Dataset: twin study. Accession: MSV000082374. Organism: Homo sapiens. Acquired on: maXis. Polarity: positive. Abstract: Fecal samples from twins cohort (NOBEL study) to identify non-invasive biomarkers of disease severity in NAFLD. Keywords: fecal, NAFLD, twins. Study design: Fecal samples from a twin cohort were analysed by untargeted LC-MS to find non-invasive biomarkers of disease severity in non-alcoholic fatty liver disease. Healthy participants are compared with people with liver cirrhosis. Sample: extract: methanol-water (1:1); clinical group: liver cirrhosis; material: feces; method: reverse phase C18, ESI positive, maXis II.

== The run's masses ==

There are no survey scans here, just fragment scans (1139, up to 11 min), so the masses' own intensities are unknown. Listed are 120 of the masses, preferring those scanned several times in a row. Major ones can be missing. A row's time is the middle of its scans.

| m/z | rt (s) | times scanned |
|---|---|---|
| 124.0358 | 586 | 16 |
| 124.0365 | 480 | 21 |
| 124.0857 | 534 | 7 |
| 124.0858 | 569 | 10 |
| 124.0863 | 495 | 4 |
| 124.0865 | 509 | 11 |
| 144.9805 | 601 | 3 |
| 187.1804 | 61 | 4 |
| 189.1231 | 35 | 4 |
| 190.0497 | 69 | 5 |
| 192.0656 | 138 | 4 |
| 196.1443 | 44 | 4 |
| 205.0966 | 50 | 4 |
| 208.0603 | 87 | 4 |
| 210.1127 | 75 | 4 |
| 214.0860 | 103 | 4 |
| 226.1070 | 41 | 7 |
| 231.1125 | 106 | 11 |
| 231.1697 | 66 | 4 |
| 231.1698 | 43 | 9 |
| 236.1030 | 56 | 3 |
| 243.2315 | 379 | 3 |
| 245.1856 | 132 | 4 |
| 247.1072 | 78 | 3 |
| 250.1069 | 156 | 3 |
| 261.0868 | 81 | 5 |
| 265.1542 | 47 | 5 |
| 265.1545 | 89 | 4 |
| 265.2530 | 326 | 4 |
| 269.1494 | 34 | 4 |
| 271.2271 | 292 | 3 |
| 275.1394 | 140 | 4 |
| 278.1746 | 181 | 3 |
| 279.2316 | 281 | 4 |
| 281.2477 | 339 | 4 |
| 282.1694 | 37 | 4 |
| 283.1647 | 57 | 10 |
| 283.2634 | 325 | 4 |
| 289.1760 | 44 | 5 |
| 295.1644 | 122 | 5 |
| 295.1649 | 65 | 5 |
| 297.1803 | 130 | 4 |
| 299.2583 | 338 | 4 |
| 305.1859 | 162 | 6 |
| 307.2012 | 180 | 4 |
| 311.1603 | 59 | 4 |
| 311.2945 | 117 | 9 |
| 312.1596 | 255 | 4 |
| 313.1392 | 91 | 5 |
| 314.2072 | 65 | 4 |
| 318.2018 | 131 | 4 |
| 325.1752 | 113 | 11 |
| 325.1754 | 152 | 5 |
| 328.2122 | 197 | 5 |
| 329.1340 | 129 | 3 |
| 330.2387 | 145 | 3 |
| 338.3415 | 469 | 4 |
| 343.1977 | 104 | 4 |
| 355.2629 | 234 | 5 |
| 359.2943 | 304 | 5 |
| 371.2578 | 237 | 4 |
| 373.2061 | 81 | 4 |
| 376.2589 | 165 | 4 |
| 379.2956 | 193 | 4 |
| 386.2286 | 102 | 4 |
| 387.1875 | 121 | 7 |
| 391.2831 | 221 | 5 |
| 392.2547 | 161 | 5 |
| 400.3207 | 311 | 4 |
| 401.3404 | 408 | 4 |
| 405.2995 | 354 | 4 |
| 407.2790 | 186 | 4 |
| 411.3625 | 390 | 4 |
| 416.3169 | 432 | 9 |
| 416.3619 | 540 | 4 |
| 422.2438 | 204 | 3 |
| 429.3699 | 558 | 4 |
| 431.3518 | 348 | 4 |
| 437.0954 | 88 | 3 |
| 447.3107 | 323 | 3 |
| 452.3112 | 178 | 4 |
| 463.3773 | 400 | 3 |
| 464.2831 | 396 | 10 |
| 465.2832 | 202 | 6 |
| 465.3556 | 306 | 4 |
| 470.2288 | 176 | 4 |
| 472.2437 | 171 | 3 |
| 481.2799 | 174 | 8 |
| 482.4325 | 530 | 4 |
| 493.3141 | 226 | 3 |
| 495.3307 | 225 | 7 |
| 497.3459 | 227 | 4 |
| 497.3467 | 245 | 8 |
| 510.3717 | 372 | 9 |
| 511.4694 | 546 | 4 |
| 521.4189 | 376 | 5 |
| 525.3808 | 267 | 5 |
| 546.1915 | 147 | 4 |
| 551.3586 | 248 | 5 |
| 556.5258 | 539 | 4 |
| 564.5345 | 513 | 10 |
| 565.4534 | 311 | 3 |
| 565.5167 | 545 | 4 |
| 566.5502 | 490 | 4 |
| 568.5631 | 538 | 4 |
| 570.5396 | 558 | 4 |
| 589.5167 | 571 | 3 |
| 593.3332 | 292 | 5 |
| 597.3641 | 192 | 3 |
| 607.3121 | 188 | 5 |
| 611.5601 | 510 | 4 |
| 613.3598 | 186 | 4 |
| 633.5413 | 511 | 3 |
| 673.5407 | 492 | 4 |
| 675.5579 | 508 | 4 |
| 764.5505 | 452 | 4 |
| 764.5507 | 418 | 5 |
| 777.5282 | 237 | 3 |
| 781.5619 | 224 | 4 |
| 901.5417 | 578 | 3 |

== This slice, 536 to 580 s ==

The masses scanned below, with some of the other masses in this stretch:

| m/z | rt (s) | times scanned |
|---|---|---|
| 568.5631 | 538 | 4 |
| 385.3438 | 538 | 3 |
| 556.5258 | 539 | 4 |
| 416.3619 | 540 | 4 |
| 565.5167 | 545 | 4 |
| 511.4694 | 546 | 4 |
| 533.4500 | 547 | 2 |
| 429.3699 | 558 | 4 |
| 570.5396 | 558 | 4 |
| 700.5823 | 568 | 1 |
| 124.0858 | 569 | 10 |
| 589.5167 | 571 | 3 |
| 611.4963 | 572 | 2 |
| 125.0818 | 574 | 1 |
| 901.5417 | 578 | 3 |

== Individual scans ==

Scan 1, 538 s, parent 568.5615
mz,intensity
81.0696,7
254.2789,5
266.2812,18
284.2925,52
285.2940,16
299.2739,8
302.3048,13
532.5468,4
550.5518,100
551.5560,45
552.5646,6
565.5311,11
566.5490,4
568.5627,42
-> Precursor loses H2O to 550.5518. Fragments with one fitting formula: 81.0696 C6H9+.

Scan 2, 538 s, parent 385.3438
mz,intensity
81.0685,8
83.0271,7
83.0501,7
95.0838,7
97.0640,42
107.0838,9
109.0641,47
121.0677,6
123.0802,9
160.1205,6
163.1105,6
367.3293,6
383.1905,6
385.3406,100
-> Fragments with one fitting formula: 123.0802 C8H11O+.

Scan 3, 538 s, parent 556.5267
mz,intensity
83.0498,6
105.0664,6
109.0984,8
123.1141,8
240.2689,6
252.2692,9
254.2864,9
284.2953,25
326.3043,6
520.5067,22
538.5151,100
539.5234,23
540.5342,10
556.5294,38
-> Best ion formula, uncertain: C34H70NO4+.

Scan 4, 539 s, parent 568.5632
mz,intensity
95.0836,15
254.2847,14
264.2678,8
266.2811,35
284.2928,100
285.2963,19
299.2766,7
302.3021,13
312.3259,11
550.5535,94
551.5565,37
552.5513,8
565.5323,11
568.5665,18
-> Best ion formula, uncertain: C36H74NO3+. This scan alone may not settle the call.

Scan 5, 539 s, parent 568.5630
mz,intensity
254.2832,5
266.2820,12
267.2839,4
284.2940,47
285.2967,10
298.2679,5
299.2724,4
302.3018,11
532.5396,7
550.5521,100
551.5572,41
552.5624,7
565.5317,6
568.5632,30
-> Tentatively the lipid Cer 36:0;O2 (C36H73NO3, [M+H]+). This scan alone may not settle the call. (p = 0.58).
Annotated peaks: 254.2832 = C17H36N+; 284.2940 = C18H38NO+; 299.2724 = C22H35+; 550.5521 = C36H72NO2+ (H2O lost); 568.5632 = C36H74NO3+ (precursor)

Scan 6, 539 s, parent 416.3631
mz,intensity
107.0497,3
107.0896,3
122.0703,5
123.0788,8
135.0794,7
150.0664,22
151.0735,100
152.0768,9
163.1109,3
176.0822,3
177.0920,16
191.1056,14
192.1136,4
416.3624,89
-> Fragments with one fitting formula: 122.0703 C6H8N3+. Tentative formulas, best first: C26H46N3O+, score 0.25.

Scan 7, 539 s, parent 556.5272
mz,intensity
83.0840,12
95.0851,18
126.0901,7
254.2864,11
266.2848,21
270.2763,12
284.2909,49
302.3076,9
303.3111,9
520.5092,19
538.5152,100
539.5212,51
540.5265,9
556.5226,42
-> The ion is C34H70NO4+. This scan alone may not settle the call.

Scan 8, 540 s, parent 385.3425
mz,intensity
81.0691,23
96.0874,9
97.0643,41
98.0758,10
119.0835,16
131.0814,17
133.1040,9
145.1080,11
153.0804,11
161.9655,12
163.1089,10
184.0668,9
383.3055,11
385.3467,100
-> Fragments with one fitting formula: 145.1080 C5H13N4O+, 131.0814 C5H11N2O2+, 97.0643 C6H9O+, 81.0691 C6H9+. Tentative formulas, best first: C22H45N2O3+, score 0.13.

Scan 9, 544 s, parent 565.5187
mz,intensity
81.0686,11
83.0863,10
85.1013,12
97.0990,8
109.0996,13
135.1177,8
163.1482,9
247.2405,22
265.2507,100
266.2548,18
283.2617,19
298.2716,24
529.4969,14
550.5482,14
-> The ion is C36H69O4+.

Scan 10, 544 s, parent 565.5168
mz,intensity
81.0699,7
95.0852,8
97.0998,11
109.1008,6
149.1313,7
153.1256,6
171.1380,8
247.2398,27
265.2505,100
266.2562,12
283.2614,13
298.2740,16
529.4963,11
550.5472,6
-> Best ion formula, uncertain: C36H69O4+. This scan alone may not settle the call.

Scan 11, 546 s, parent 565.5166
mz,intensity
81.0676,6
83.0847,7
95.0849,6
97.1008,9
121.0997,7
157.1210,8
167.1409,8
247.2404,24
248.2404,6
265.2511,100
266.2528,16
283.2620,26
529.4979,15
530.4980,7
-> The ion is C36H69O4+. (p = 1.00).
Annotated peaks: 83.0847 = C6H11+; 95.0849 = C7H11+; 97.1008 = C7H13+; 157.1210 = C9H17O2+; 247.2404 = C18H31+; 265.2511 = C18H33O+; 283.2620 = C18H35O2+; 529.4979 = C36H65O2+ (2 H2O lost)

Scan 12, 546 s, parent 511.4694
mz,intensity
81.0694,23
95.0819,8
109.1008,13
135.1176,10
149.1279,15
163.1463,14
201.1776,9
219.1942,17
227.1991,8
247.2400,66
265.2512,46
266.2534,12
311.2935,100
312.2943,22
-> Fragments with one fitting formula: 149.1279 C6H17N2O2+, 109.1008 C8H13+, 81.0694 C6H9+.

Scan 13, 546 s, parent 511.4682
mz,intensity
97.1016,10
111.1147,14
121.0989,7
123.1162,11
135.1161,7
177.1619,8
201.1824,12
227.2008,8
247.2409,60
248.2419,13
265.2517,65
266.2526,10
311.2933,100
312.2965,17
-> The ion is C32H63O4+. (p = 0.94).
Annotated peaks: 97.1016 = C7H13+; 123.1162 = C9H15+; 135.1161 = C10H15+; 227.2008 = C14H27O2+; 247.2409 = C18H31+; 265.2517 = C18H33O+; 311.2933 = C20H39O2+

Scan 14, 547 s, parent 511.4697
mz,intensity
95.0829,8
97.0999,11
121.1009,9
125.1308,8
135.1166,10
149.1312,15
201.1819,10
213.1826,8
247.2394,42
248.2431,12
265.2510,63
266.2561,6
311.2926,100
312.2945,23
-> Fragments with one fitting formula: 135.1166 C10H15+, 121.1009 C9H13+.

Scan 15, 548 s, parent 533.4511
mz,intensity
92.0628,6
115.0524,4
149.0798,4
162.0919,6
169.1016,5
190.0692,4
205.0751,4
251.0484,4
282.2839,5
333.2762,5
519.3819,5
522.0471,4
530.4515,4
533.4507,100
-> The ion is C32H62NaO4+. This ion alone may not settle the call.

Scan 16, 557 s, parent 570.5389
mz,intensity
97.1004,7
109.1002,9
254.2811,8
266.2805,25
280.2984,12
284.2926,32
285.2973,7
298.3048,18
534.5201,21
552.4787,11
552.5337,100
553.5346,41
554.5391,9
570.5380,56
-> Fragments with one fitting formula: 97.1004 C7H13+.

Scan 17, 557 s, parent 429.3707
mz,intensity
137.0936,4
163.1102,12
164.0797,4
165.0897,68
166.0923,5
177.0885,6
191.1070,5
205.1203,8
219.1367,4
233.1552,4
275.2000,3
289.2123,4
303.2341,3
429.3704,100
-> Best ion formula, uncertain: C29H49O2+. This scan alone may not settle the call. (p = 0.83).
Candidates for C29H48O2 [M+H]+, with the chance of each: C=C(C)CCCC(C)CCCC(C)CCCC1(C)CCc2c(C)c(O)c(C)c(C)c2O1 (0.27); Cc1c(C)c2c(c(C)c1O)CCC(C)(CCCC(C)CCCC(C)CCC1CC1C)O2 (0.04); C=C(C)C(CCC(C)CCCC(C)C)CCC1(C)CCc2c(C)c(O)c(C)c(C)c2O1 (0.03); none of these (0.66)
Annotated peaks: 165.0897 = C10H13O2+; 191.1070 = C12H15O2+; 219.1367 = C14H19O2+; 275.2000 = C18H27O2+; 429.3704 = C29H49O2+ (precursor)

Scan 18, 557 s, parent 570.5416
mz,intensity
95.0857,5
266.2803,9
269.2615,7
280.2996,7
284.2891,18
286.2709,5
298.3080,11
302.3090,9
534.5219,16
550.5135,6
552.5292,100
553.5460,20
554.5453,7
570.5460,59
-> The ion is C35H72NO4+. This scan alone may not settle the call.

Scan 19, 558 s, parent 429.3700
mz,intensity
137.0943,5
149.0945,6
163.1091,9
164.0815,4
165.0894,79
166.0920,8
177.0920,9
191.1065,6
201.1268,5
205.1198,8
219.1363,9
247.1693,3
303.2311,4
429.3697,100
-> Best ion formula, uncertain: C29H49O2+. This scan alone may not settle the call.

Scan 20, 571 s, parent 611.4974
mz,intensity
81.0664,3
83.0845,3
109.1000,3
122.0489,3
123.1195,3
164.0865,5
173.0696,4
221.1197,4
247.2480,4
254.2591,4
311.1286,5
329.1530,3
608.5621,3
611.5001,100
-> Best ion formula, uncertain: C38H68NaO4+. This ion alone may not settle the call.

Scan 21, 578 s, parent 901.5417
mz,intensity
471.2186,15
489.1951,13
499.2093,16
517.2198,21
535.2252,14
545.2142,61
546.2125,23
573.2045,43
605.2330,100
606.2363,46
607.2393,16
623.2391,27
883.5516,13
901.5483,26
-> Ion C55H73N4O7+, likely [M+H]+ of C55H72N4O7; structure open.

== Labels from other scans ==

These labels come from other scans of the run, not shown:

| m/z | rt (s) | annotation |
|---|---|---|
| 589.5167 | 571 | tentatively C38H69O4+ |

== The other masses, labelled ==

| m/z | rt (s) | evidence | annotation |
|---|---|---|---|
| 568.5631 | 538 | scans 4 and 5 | tentatively Cer 36:0;O2, C36H73NO3 [M+H]+ |
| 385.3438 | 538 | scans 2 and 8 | unlabelled |
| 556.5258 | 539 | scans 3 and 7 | tentatively C34H70NO4+ |
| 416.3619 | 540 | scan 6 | unlabelled |
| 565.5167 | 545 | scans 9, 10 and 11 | probably C36H69O4+ |
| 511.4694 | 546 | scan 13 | C32H63O4+ |
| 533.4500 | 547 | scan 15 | probably C32H62NaO4+ |
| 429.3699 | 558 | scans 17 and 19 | tentatively C29H49O2+ |
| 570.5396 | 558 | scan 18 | probably C35H72NO4+ |
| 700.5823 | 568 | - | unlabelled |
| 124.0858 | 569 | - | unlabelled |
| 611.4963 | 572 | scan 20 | tentatively C38H68NaO4+ |
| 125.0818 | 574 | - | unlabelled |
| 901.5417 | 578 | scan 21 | probably C55H72N4O7 [M+H]+ |